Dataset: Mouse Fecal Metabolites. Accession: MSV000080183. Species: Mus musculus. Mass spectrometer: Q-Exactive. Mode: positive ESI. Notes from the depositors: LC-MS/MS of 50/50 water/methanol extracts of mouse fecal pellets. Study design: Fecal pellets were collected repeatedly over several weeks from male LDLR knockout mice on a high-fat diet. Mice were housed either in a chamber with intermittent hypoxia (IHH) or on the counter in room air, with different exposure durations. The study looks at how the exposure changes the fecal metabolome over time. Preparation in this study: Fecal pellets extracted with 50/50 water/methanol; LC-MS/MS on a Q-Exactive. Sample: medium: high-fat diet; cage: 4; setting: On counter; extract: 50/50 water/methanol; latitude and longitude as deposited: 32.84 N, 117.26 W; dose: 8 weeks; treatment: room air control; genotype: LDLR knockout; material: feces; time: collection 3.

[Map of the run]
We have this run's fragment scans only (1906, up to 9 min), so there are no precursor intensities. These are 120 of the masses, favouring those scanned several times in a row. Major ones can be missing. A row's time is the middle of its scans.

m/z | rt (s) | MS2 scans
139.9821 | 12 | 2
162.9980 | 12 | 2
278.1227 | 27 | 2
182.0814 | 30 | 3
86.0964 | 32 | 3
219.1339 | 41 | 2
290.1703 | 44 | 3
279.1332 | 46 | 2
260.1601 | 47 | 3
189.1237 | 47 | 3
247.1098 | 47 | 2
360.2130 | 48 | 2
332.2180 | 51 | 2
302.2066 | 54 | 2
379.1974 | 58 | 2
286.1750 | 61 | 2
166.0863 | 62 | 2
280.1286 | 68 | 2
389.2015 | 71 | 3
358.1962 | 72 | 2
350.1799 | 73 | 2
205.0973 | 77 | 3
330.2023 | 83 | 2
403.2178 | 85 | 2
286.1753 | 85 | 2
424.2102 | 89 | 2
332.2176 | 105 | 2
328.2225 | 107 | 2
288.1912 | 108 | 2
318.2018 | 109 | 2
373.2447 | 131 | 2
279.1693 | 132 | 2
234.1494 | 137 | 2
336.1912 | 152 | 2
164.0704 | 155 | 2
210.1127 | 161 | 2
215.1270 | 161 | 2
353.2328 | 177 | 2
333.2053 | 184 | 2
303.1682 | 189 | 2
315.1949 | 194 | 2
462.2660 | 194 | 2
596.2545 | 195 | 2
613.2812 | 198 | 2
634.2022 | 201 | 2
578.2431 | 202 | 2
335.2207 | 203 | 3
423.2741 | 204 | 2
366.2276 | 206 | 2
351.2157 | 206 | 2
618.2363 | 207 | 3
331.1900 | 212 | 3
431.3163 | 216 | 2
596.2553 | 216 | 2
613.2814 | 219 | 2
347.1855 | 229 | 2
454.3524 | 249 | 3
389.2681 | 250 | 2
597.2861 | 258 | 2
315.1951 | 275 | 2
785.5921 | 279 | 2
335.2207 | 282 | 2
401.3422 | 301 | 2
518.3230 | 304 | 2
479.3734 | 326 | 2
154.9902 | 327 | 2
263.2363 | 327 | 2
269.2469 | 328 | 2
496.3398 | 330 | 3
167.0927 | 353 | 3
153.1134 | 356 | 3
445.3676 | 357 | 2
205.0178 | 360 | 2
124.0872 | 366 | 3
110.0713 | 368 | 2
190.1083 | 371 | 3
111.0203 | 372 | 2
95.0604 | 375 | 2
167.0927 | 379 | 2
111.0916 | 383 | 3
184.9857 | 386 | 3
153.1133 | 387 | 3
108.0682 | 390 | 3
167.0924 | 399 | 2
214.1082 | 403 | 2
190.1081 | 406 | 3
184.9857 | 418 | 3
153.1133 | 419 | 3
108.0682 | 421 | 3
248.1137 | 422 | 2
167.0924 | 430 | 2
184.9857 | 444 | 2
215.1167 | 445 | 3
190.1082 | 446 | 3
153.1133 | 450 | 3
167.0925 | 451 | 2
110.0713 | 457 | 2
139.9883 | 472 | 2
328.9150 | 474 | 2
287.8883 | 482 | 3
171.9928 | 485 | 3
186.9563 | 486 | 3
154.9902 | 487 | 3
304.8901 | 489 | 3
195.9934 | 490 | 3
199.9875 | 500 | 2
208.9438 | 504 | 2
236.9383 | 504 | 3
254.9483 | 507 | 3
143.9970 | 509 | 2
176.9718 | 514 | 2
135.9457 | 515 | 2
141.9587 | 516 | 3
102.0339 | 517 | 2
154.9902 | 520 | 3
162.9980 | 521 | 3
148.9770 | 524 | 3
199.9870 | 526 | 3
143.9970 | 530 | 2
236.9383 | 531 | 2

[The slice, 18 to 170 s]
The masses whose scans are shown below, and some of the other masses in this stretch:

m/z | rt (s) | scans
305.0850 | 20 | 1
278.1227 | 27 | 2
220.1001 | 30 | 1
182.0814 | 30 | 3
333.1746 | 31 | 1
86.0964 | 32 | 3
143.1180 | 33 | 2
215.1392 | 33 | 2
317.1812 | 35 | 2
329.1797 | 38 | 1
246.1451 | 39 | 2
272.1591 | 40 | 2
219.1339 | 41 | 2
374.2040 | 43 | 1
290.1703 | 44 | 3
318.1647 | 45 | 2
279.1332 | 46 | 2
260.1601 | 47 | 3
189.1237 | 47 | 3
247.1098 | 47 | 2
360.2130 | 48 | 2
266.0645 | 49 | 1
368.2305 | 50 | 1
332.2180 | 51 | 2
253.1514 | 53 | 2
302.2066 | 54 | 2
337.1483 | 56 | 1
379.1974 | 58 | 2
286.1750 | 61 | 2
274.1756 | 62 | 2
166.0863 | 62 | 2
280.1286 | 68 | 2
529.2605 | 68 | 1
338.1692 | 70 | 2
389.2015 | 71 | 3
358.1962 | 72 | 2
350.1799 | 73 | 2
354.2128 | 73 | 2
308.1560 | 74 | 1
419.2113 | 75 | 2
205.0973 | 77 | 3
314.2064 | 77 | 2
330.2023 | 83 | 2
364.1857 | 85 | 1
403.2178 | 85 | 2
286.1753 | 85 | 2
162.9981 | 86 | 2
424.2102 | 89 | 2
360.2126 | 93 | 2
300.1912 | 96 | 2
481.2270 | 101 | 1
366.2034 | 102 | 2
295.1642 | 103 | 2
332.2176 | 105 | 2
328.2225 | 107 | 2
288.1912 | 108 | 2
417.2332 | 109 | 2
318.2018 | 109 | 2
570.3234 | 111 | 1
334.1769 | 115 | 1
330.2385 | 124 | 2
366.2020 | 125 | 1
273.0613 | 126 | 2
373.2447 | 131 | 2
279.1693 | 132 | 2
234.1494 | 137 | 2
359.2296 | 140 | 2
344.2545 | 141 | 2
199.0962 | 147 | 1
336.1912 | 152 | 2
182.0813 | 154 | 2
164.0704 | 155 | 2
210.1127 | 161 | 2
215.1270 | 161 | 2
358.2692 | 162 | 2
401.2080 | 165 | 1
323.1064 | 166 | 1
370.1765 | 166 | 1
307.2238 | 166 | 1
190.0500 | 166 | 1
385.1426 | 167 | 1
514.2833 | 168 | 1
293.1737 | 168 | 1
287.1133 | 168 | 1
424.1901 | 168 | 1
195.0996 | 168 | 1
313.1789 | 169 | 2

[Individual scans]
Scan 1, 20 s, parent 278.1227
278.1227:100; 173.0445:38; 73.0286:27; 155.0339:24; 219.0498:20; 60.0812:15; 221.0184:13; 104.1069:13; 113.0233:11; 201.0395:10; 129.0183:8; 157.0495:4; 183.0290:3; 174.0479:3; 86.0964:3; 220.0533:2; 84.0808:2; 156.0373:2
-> The ion is C11H20NO7+. Estimated probability 0.91.
Annotated peaks: 278.1227: C11H20NO7+ (precursor) | 219.0498: C8H11O7+ (C3H9N lost) | 201.0395: C8H9O6+ | 183.0290: C8H7O5+ | 173.0445: C7H9O5+ | 157.0495: C7H9O4+ | 129.0183: C5H5O4+ | 113.0233: C5H5O3+ | 104.1069: C5H14NO+ | 86.0964: C5H12N+ | 84.0808: C5H10N+ | 73.0286: C3H5O2+ | 60.0812: C3H10N+

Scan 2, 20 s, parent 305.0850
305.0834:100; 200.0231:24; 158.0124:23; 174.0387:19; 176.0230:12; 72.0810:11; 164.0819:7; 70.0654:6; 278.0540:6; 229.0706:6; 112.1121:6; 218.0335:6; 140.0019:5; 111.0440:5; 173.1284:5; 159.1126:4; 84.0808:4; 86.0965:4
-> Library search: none. Formula: undetermined. Low-mass fragments fit 86.0965 C5H12N+, 84.0808 C5H10N+, 72.0810 C4H10N+, 70.0654 C4H8N+. Possible markers: 86.0965 (leucine or isoleucine immonium), 84.0808 (lysine or pipecolate immonium), 70.0654 (proline immonium).

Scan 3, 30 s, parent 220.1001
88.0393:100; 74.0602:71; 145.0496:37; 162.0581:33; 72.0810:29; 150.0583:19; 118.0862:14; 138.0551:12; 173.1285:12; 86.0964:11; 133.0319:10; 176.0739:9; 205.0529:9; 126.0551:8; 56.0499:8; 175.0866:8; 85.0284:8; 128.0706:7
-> Ion C9H18NO3S+, likely [M+H]+ of C9H17NO3S; structure open. Estimated probability 0.93. Likely class: Carboxylic acids and derivatives.
Annotated peaks: 176.0739: C7H14NO2S+ (C2H4O lost) | 162.0581: C6H12NO2S+ (C3H6O lost) | 150.0583: C5H12NO2S+ (C4H6O lost) | 138.0551: C7H8NO2+ | 133.0319: C5H9O2S+ (C4H9NO lost) | 128.0706: C6H10NO2+ (C3H8OS lost) | 126.0551: C6H8NO2+ | 118.0862: C5H12NO2+ | 88.0393: C3H6NO2+ | 86.0964: C5H12N+ | 85.0284: C4H5O2+ | 74.0602: C3H8NO+ | 72.0810: C4H10N+ | 56.0499: C3H6N+

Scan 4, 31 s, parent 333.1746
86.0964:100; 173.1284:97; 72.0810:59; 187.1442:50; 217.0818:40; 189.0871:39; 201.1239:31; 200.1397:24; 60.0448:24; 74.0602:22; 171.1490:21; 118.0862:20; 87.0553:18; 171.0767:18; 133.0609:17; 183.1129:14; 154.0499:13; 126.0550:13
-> Ion C13H25N4O6+, likely [M+H]+ of C13H24N4O6; structure open. Estimated probability 0.97.
Annotated peaks: 217.0818: C8H13N2O5+ | 201.1239: C9H17N2O3+ | 200.1397: C9H18N3O2+ | 189.0871: C7H13N2O4+ | 187.1442: C9H19N2O2+ | 183.1129: C9H15N2O2+ | 173.1284: C8H17N2O2+ | 171.1490: C9H19N2O+ | 171.0767: C7H11N2O3+ | 154.0499: C7H8NO3+ | 133.0609: C4H9N2O3+ | 126.0550: C6H8NO2+ | 118.0862: C5H12NO2+ | 87.0553: C3H7N2O+ | 86.0964: C5H12N+ | 74.0602: C3H8NO+ | 72.0810: C4H10N+ | 60.0448: C2H6NO+

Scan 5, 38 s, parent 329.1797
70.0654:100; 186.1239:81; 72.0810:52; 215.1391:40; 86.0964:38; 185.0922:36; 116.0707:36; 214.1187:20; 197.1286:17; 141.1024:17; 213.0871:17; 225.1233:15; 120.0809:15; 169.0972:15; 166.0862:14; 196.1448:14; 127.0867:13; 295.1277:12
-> Ion C14H25N4O5+, likely [M+H]+ of C14H24N4O5; structure open. Estimated probability 0.99.
Candidates for C14H24N4O5 [M+H]+, with the chance of each: Asn-Val-Pro, CC(C)C(NC(=O)C(N)CC(N)=O)C(=O)N1CCCC1C(=O)O (0.48) | something else (0.52)
Annotated peaks: 225.1233: C11H17N2O3+ | 215.1391: C10H19N2O3+ | 214.1187: C9H16N3O3+ | 213.0871: C9H13N2O4+ | 197.1286: C10H17N2O2+ | 196.1448: C10H18N3O+ | 186.1239: C8H16N3O2+ | 185.0922: C8H13N2O3+ | 169.0972: C8H13N2O2+ | 166.0862: C9H12NO2+ | 141.1024: C7H13N2O+ | 127.0867: C6H11N2O+ | 120.0809: C8H10N+ | 116.0707: C5H10NO2+ | 86.0964: C5H12N+ | 72.0810: C4H10N+ | 70.0654: C4H8N+

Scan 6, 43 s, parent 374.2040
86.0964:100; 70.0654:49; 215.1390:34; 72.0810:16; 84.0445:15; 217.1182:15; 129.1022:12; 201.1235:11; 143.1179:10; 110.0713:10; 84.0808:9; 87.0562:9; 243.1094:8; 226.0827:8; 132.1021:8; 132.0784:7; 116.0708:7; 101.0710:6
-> Ion C15H28N5O6+, likely [M+H]+ of C15H27N5O6; structure open. Estimated probability 0.95.
Candidates for C15H27N5O6 [M+H]+, with the chance of each: Asn-Gln-Ile, CCC(C)C(NC(=O)C(CCC(N)=O)NC(=O)C(N)CC(N)=O)C(=O)O (0.09) | Asn-Gln-Leu, CC(C)CC(NC(=O)C(CCC(N)=O)NC(=O)C(N)CC(N)=O)C(=O)O (0.07) | something else (0.84)
Annotated peaks: 243.1094: C9H15N4O4+ | 226.0827: C9H12N3O4+ | 217.1182: C9H17N2O4+ | 215.1390: C10H19N2O3+ | 201.1235: C9H17N2O3+ | 143.1179: C7H15N2O+ | 132.1021: C6H14NO2+ | 129.1022: C6H13N2O+ | 116.0708: C5H10NO2+ | 110.0713: C5H8N3+ | 101.0710: C4H9N2O+ | 87.0562: C3H7N2O+ | 86.0964: C5H12N+ | 84.0808: C5H10N+ | 84.0445: C4H6NO+ | 72.0810: C4H10N+ | 70.0654: C4H8N+

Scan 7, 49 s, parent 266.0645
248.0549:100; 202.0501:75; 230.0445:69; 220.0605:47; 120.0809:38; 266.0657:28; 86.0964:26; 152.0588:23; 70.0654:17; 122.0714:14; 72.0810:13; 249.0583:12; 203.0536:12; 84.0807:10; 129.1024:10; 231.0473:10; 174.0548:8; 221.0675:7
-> Ion C12H12NO6+, likely [M+H]+ of C12H11NO6; structure open. Estimated probability 0.71.
Annotated peaks: 266.0657: C12H12NO6+ (precursor) | 248.0549: C12H10NO5+ (H2O lost) | 230.0445: C12H8NO4+ (2 H2O lost) | 220.0605: C11H10NO4+ (CH2O2 lost) | 202.0501: C11H8NO3+ (CH2O2 + H2O lost) | 174.0548: C10H8NO2+ (C2H4O4 lost) | 120.0809: C8H10N+ | 70.0654: C4H8N+

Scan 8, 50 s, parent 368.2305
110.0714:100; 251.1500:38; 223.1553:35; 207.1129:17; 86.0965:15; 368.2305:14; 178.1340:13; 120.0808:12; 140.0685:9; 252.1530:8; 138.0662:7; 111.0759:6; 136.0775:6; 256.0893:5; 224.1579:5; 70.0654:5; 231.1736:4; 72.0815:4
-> Tentatively CC(C)CC(N)C(=O)NC(Cc1cnc[nH]1)C(=O)NC(C(=O)O)C(C)C or a related isomer (C17H29N5O4, [M+H]+). Estimated probability 0.51.
Annotated peaks: 368.2305: C17H30N5O4+ (precursor) | 251.1500: C12H19N4O2+ | 223.1553: C11H19N4O+ | 207.1129: C11H15N2O2+ | 178.1340: C10H16N3+ | 138.0662: C6H8N3O+ | 120.0808: C8H10N+ | 110.0714: C5H8N3+ | 86.0965: C5H12N+ | 72.0815: C4H10N+ | 70.0654: C4H8N+

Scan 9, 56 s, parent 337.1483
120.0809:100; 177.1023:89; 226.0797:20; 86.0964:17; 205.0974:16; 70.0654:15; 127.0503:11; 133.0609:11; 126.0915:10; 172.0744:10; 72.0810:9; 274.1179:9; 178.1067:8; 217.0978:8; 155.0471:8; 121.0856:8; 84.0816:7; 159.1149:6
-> Ion C15H21N4O5+, likely [M+H]+ of C15H20N4O5; structure open. Estimated probability 0.96. Likely class: Polypeptides.
Candidates for C15H20N4O5 [M+H]+, with the chance of each: NCC(=O)NC(Cc1ccccc1)C(=O)NCC(=O)NCC(=O)O (0.51) | something else (0.49)
Annotated peaks: 274.1179: C14H16N3O3+ (CH5NO2 lost) | 217.0978: C12H13N2O2+ | 205.0974: C11H13N2O2+ | 177.1023: C10H13N2O+ | 133.0609: C4H9N2O3+ | 127.0503: C5H7N2O2+ | 126.0915: C7H12NO+ | 120.0809: C8H10N+ | 86.0964: C5H12N+ | 84.0816: C5H10N+ | 72.0810: C4H10N+ | 70.0654: C4H8N+

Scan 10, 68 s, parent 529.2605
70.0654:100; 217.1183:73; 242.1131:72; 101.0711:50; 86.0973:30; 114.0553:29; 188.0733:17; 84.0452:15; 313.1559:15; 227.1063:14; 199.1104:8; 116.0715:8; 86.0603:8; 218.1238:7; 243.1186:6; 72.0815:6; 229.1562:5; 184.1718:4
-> Ion C22H37N6O9+, likely [M+H]+ of C22H36N6O9; structure open. Estimated probability 0.95. Likely class: Polypeptides.
Annotated peaks: 242.1131: C10H16N3O4+ | 229.1562: C11H21N2O3+ | 227.1063: C15H15O2+ | 116.0715: C5H10NO2+ | 114.0553: C5H8NO2+ | 101.0711: C4H9N2O+ | 86.0973: C5H12N+ | 86.0603: C4H8NO+ | 84.0452: C4H6NO+ | 72.0815: C4H10N+ | 70.0654: C4H8N+

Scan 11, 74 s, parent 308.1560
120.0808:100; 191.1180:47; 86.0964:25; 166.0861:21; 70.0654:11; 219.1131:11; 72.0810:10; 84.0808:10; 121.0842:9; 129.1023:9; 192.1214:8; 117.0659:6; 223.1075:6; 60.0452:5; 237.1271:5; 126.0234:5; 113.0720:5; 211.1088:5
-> Best ion formula, uncertain: C13H23N3NaO4+. The call may need more than this one scan. Estimated probability 0.57.
Annotated peaks: 223.1075: C11H15N2O3+ | 219.1131: C12H15N2O2+ | 211.1088: C10H15N2O3+ (C3H8NNaO lost) | 191.1180: C11H15N2O+ | 166.0861: C9H12NO2+ | 129.1023: C6H13N2O+ | 120.0808: C8H10N+ | 117.0659: C4H9N2O2+ | 113.0720: C5H9N2O+ | 86.0964: C5H12N+ | 84.0808: C5H10N+ | 72.0810: C4H10N+ | 70.0654: C4H8N+ | 60.0452: C2H6NO+

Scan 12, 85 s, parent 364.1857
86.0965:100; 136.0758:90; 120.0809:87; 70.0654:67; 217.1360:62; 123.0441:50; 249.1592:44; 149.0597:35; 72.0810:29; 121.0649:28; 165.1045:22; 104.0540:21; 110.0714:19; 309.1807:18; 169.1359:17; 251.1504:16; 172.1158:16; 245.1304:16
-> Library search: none. Formula: undetermined. Low-mass fragments fit 120.0809 C8H10N+, 86.0965 C5H12N+, 72.0810 C4H10N+, 70.0654 C4H8N+. Possible markers: 120.0809 (phenylalanine immonium), 86.0965 (leucine or isoleucine immonium), 70.0654 (proline immonium).

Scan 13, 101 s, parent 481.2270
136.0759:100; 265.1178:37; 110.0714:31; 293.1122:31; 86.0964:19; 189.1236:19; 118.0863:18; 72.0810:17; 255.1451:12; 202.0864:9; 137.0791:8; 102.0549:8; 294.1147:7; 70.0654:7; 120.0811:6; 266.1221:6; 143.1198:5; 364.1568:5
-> Ion C22H33N4O8+, likely [M+H]+ of C22H32N4O8; structure open. Estimated probability 0.93.
Candidates for C22H32N4O8 [M+H]+, with the chance of each: CC(NC(=O)C(CCC(=O)O)NC(=O)C(N)Cc1ccc(O)cc1)C(=O)NC(C(=O)O)C(C)C (in silico) (0.21) | something else (0.79)
Annotated peaks: 293.1122: C14H17N2O5+ | 265.1178: C13H17N2O4+ | 202.0864: C12H12NO2+ | 189.1236: C8H17N2O3+ | 136.0759: C8H10NO+ | 120.0811: C8H10N+ | 118.0863: C5H12NO2+ | 110.0714: C5H8N3+ | 102.0549: C4H8NO2+ | 86.0964: C5H12N+ | 72.0810: C4H10N+ | 70.0654: C4H8N+

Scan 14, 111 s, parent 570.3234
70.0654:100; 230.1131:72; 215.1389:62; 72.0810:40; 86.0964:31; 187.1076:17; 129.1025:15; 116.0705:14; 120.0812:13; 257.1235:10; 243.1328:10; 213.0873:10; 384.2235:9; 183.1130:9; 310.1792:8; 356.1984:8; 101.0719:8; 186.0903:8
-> Ion C25H44N7O8+, likely [M+H]+ of C25H43N7O8; structure open. Estimated probability 0.86. Likely class: Polypeptides. This scan alone may not settle the call.
Annotated peaks: 384.2235: C17H30N5O5+ | 230.1131: C9H16N3O4+ | 215.1389: C10H19N2O3+ | 187.1076: C8H15N2O3+ | 183.1130: C9H15N2O2+ | 129.1025: C6H13N2O+ | 120.0812: C8H10N+ | 116.0705: C5H10NO2+ | 101.0719: C4H9N2O+ | 86.0964: C5H12N+ | 72.0810: C4H10N+ | 70.0654: C4H8N+

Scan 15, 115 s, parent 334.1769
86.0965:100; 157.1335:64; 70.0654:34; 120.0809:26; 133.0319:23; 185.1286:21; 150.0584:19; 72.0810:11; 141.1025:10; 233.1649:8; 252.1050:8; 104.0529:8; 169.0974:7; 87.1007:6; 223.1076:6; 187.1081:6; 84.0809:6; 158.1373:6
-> Ion C14H28N3O4S+, likely [M+H]+ of C14H27N3O4S; structure open. Estimated probability 0.97.
Annotated peaks: 252.1050: C13H18NO2S+ | 233.1649: C14H21N2O+ | 223.1076: C11H15N2O3+ | 187.1081: C8H15N2O3+ | 185.1286: C9H17N2O2+ | 169.0974: C8H13N2O2+ | 157.1335: C8H17N2O+ | 150.0584: C5H12NO2S+ | 141.1025: C7H13N2O+ | 133.0319: C5H9O2S+ | 120.0809: C8H10N+ | 104.0529: C4H10NS+ | 86.0965: C5H12N+ | 84.0809: C5H10N+ | 72.0810: C4H10N+ | 70.0654: C4H8N+

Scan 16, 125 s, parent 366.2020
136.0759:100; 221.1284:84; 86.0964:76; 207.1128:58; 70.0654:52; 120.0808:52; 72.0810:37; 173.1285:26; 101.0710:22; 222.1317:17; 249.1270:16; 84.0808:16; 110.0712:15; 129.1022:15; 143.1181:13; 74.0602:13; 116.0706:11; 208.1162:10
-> Ion C18H28N3O5+, likely [M+H]+ of C18H27N3O5; structure open. Estimated probability 0.95.
Annotated peaks: 249.1270: C16H15N3+• | 221.1284: C12H17N2O2+ | 207.1128: C11H15N2O2+ | 173.1285: C8H17N2O2+ | 143.1181: C7H15N2O+ | 136.0759: C8H10NO+ | 129.1022: C6H13N2O+ | 120.0808: C8H10N+ | 116.0706: C5H10NO2+ | 110.0712: C5H8N3+ | 101.0710: C4H9N2O+ | 86.0964: C5H12N+ | 84.0808: C5H10N+ | 74.0602: C3H8NO+ | 72.0810: C4H10N+ | 70.0654: C4H8N+

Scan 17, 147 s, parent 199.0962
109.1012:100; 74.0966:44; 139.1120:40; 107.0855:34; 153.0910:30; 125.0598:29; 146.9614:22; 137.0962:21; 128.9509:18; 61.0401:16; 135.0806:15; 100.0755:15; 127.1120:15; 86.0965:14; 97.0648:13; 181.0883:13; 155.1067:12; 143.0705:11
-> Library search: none. Formula: undetermined. Neutral losses: CO2 to 155.1067, CH2O2 to 153.0910, CH2O2 + H2O to 135.0806. Low-mass fragments fit 109.1012 C8H13+, 107.0855 C8H11+.

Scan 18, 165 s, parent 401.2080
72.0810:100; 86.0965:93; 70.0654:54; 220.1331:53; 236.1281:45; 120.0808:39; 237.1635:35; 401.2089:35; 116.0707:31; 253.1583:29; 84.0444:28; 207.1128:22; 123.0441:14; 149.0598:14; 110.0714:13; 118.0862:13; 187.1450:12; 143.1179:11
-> Ion C22H29N2O5+, likely [M+H]+ of C22H28N2O5; structure open. This scan alone may not settle the call. Estimated probability 0.80.
Candidates for C22H28N2O5 [M+H]+, with the chance of each: O=C(CCc1ccc(O)cc1)NCCCCNC(=O)CCc1ccc(O)c(O)c1 (in silico) (0.16) | something else (0.84)
Annotated peaks: 401.2089: C22H29N2O5+ (precursor) | 253.1583: C18H21O+ | 237.1635: C18H21+ | 236.1281: C13H18NO3+ | 220.1331: C13H18NO2+ | 207.1128: C11H15N2O2+ | 187.1450: C9H19N2O2+ | 149.0598: C9H9O2+ | 143.1179: C7H15N2O+ | 123.0441: C7H7O2+ | 120.0808: C8H10N+ | 118.0862: C5H12NO2+ | 116.0707: C5H10NO2+ | 86.0965: C5H12N+ | 84.0444: C4H6NO+ | 72.0810: C4H10N+ | 70.0654: C4H8N+

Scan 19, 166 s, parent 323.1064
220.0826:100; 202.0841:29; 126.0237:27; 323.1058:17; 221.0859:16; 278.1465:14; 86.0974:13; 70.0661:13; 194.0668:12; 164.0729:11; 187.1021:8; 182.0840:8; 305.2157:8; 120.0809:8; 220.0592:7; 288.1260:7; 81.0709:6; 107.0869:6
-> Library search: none. Formula: undetermined. Low-mass fragments fit 120.0809 C8H10N+, 86.0974 C5H12N+, 81.0709 C6H9+, 70.0661 C4H8N+.

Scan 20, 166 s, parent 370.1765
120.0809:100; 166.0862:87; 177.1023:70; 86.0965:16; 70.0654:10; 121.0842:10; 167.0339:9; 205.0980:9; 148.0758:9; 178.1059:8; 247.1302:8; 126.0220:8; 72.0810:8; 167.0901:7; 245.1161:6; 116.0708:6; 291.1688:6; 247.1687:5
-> Tentatively Gly-Phe-Phe, NCC(=O)NC(Cc1ccccc1)C(=O)NC(Cc1ccccc1)C(=O)O or a related isomer (C20H23N3O4, [M+H]+). Estimated probability 0.65. Likely class: Carboxylic acids and derivatives.
Annotated peaks: 205.0980: C11H13N2O2+ | 177.1023: C10H13N2O+ | 167.0339: C8H7O4+ | 166.0862: C9H12NO2+ | 148.0758: C9H10NO+ | 120.0809: C8H10N+ | 116.0708: C5H10NO2+ | 86.0965: C5H12N+ | 72.0810: C4H10N+ | 70.0654: C4H8N+

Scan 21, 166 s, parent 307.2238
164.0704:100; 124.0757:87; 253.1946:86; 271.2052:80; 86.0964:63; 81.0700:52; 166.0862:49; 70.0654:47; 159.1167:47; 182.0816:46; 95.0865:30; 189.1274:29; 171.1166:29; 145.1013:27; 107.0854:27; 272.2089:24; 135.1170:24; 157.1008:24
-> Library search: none. Formula: undetermined. Low-mass fragments fit 107.0854 C8H11+, 95.0865 C7H11+, 86.0964 C5H12N+, 81.0700 C6H9+, 70.0654 C4H8N+. Possible markers: 86.0964 (leucine or isoleucine immonium), 70.0654 (proline immonium).

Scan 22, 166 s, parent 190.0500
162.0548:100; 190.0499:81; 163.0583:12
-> Likely Kynurenic acid, O=C(O)c1cc(=O)c2ccccc2[nH]1 (C10H7NO3, [M+H]+). Estimated probability 0.79.
Candidates for C10H7NO3 [M+H]+, with the chance of each: Kynurenic acid, O=C(O)c1cc(=O)c2ccccc2[nH]1 (0.79) | 8-hydroxy-2-quinolinecarboxylic acid, O=C(O)c1ccc2cccc(O)c2n1 (0.05) | something else (0.16)
Annotated peaks: 190.0499: C10H8NO3+ (precursor) | 162.0548: C9H8NO2+ (CO lost)

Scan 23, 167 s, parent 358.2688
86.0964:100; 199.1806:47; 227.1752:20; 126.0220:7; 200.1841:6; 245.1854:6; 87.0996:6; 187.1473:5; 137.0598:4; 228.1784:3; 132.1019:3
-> Ion C18H36N3O4+, likely [M+H]+ of C18H35N3O4; structure open. Estimated probability 0.98.
Candidates for C18H35N3O4 [M+H]+, with the chance of each: Leu-leu-leu, CC(C)CC(N)C(=O)NC(CC(C)C)C(=O)NC(CC(C)C)C(=O)O (0.15) | Ile-Ile-Ile, CCC(C)C(N)C(=O)NC(C(=O)NC(C(=O)O)C(C)CC)C(C)CC (0.04) | something else (0.81)
Annotated peaks: 245.1854: C12H25N2O3+ | 227.1752: C12H23N2O2+ | 199.1806: C11H23N2O+ | 187.1473: C14H19+ | 137.0598: C8H9O2+ | 86.0964: C5H12N+

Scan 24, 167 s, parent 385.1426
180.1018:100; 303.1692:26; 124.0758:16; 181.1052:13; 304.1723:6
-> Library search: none. Formula candidates: C17H25N2O6S+ 0.32.

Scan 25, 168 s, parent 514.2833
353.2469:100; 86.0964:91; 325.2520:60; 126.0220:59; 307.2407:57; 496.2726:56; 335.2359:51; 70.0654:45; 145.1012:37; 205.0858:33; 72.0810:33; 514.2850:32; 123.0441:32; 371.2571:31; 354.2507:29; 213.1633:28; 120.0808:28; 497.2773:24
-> Tentatively CC(CCC(=O)NCCS(=O)(=O)O)C1CCC2C3C(O)CC4CC(O)CCC4(C)C3CC(=O)C12C or a related isomer (C26H43NO7S, [M+H]+). Estimated probability 0.70. Likely class: Steroids and steroid derivatives.
Candidates for C26H43NO7S [M+H]+, with the chance of each: CC(CCC(=O)NCCS(=O)(=O)O)C1CCC2C3C(O)CC4CC(O)CCC4(C)C3CC(=O)C12C (0.23) | CC(C=CC(=O)NCCS(=O)(=O)O)C1CCC2C3C(O)C(O)C4CC(O)CCC4(C)C3CCC12C (0.04) | something else (0.73)
Annotated peaks: 514.2850: C26H44NO7S+ (precursor) | 496.2726: C26H42NO6S+ (H2O lost) | 371.2571: C24H35O3+ | 353.2469: C24H33O2+ | 335.2359: C24H31O+ | 325.2520: C23H33O+ | 307.2407: C23H31+ | 213.1633: C16H21+ | 205.0858: C12H13O3+ | 145.1012: C11H13+ | 126.0220: C2H8NO3S+ | 123.0441: C7H7O2+ | 120.0808: C8H10N+ | 86.0964: C5H12N+ | 72.0810: C4H10N+ | 70.0654: C4H8N+

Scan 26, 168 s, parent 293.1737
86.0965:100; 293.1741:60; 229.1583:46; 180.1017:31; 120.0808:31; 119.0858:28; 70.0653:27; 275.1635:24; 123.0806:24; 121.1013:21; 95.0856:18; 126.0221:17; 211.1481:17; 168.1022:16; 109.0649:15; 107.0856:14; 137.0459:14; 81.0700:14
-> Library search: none. Formula: undetermined. Neutral losses: H2O to 275.1635, CH2O2 + H2O to 229.1583. Low-mass fragments fit 121.1013 C9H13+, 120.0808 C8H10N+, 119.0858 C9H11+, 107.0856 C8H11+, 95.0856 C7H11+, 86.0965 C5H12N+, 81.0700 C6H9+, 70.0653 C4H8N+. Possible markers: 120.0808 (phenylalanine immonium), 86.0965 (leucine or isoleucine immonium), 70.0653 (proline immonium).

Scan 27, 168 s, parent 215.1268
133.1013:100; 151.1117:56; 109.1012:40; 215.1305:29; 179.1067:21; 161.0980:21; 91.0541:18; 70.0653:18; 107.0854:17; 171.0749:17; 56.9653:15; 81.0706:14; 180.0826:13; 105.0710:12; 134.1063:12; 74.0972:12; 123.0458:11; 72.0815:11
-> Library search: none. Formula: undetermined. Neutral losses: 2 H2O to 179.1067, CH2O2 + H2O to 151.1117. Low-mass fragments fit 109.1012 C8H13+, 107.0854 C8H11+, 81.0706 C6H9+, 74.0972 C4H12N+, 72.0815 C4H10N+, 70.0653 C4H8N+. Possible markers: 70.0653 (proline immonium).

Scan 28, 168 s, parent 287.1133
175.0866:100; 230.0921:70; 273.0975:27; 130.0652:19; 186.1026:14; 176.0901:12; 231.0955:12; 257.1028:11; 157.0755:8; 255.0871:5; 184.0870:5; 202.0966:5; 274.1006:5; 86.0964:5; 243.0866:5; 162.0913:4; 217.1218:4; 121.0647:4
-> Best ion formula, uncertain: C14H15N4O3+. Estimated probability 0.88.
Annotated peaks: 273.0975: C13H13N4O3+ (CH2 lost) | 257.1028: C13H13N4O2+ (CH2O lost) | 255.0871: C13H11N4O2+ (CH4O lost) | 243.0866: C12H11N4O2+ (C2H4O lost) | 230.0921: C12H12N3O2+ (C2H3NO lost) | 202.0966: C11H12N3O+ (C3H3NO2 lost) | 186.1026: C11H12N3+ | 184.0870: C11H10N3+ | 175.0866: C10H11N2O+ | 157.0755: C10H9N2+ | 130.0652: C9H8N+

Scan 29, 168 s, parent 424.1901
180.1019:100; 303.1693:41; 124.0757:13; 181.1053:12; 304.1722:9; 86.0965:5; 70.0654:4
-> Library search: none. Formula candidates: C20H30N3O5S+ 0.23. Low-mass fragments fit 86.0965 C5H12N+.

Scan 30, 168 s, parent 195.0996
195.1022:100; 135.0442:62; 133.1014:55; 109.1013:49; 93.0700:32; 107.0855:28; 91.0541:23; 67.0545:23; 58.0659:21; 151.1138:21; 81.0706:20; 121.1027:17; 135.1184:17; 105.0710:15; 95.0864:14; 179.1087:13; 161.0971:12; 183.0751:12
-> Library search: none. Formula: undetermined. Low-mass fragments fit 109.1013 C8H13+, 107.0855 C8H11+, 95.0864 C7H11+, 91.0541 C7H7+, 81.0706 C6H9+, 67.0545 C5H7+, 58.0659 C3H8N+. Possible markers: 91.0541 (benzyl or tropylium).

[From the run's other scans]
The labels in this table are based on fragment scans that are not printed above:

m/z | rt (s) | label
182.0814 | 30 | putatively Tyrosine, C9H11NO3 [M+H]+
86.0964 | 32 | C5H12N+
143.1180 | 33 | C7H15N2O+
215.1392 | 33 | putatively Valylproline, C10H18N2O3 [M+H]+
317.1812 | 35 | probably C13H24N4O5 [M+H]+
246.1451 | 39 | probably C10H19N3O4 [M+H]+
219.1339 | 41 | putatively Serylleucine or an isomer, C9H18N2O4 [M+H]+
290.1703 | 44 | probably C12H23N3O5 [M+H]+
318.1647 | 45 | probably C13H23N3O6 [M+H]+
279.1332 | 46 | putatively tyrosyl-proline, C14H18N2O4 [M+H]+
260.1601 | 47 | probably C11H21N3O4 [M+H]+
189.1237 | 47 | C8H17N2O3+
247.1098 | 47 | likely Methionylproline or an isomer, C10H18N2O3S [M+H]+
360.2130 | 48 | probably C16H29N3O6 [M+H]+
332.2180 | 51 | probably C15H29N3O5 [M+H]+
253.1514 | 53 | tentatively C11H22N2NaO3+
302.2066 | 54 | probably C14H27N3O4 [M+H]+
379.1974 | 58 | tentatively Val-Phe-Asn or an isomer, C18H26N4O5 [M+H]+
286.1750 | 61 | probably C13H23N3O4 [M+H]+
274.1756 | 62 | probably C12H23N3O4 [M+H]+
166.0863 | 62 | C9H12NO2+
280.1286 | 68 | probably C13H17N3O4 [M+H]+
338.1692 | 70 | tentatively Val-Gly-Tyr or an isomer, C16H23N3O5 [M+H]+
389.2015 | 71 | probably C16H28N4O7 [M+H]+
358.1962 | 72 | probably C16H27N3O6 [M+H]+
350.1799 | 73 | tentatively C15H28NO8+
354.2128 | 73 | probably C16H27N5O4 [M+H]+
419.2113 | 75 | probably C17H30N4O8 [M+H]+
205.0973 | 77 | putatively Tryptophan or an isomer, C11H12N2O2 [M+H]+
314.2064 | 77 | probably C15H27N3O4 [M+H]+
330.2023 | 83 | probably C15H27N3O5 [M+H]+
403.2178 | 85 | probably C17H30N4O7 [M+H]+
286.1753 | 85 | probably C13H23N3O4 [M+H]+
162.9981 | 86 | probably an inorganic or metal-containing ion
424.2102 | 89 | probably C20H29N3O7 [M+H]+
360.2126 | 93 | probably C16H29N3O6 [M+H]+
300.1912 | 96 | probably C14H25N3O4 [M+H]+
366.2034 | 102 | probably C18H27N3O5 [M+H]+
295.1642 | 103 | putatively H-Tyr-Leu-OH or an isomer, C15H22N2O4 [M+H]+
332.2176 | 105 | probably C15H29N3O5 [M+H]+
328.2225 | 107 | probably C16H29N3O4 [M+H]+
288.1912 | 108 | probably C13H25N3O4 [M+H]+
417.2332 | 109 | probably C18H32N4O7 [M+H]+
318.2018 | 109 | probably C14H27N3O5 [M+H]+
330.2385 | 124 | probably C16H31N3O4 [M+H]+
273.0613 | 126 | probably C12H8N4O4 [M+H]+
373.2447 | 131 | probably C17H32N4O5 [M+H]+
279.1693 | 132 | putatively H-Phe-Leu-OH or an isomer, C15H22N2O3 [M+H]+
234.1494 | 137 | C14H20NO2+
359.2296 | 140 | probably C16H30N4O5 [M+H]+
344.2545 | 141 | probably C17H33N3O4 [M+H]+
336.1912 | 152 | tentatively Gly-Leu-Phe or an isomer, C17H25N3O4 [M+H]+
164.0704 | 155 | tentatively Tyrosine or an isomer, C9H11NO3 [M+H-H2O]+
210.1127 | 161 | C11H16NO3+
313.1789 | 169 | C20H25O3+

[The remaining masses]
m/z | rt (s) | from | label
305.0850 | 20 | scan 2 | not assigned
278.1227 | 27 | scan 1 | C11H20NO7+
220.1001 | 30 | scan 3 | probably C9H17NO3S [M+H]+
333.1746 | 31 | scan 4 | probably C13H24N4O6 [M+H]+
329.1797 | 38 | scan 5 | probably C14H24N4O5 [M+H]+
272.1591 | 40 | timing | probably [M+H-H2O]+ of the molecule that gives 290.1703 (C12H23N3O5)
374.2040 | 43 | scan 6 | probably C15H27N5O6 [M+H]+
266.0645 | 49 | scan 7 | probably C12H11NO6 [M+H]+
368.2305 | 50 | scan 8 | tentatively CC(C)CC(N)C(=O)NC(Cc1cnc[nH]1)C(=O)NC(C(=O)O)C(C)C or an isomer, C17H29N5O4 [M+H]+
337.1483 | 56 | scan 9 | probably C15H20N4O5 [M+H]+
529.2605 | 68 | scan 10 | probably C22H36N6O9 [M+H]+
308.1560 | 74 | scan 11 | tentatively C13H23N3NaO4+
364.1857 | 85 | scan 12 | not assigned
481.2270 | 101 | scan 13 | probably C22H32N4O8 [M+H]+
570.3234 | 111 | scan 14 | probably C25H43N7O8 [M+H]+
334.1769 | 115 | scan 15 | probably C14H27N3O4S [M+H]+
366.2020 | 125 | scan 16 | probably C18H27N3O5 [M+H]+
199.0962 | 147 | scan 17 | not assigned
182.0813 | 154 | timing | probably [M+H]+ of the molecule that gives 164.0704 (tentatively Tyrosine or an isomer)
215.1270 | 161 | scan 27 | not assigned
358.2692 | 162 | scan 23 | probably C18H35N3O4 [M+H]+
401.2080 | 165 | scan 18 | probably C22H28N2O5 [M+H]+
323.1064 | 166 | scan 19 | not assigned
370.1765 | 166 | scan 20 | tentatively Gly-Phe-Phe or an isomer, C20H23N3O4 [M+H]+
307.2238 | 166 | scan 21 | not assigned
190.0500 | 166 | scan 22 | likely Kynurenic acid, C10H7NO3 [M+H]+
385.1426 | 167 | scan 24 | not assigned
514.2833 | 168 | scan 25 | tentatively CC(CCC(=O)NCCS(=O)(=O)O)C1CCC2C3C(O)CC4CC(O)CCC4(C)C3CC(=O)C12C or an isomer, C26H43NO7S [M+H]+
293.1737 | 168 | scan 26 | not assigned
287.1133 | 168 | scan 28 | tentatively C14H15N4O3+
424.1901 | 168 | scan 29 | not assigned
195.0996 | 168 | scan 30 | not assigned

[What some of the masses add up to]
- At 44 s, 2 masses probably come from one molecule, C12H23N3O5: 290.1703 [M+H]+ and 272.1591 [M+H-H2O]+.
- At 155 s, 2 masses probably come from one molecule, tentatively Tyrosine or an isomer (C9H11NO3): 164.0704 [M+H-H2O]+ and 182.0813 [M+H]+.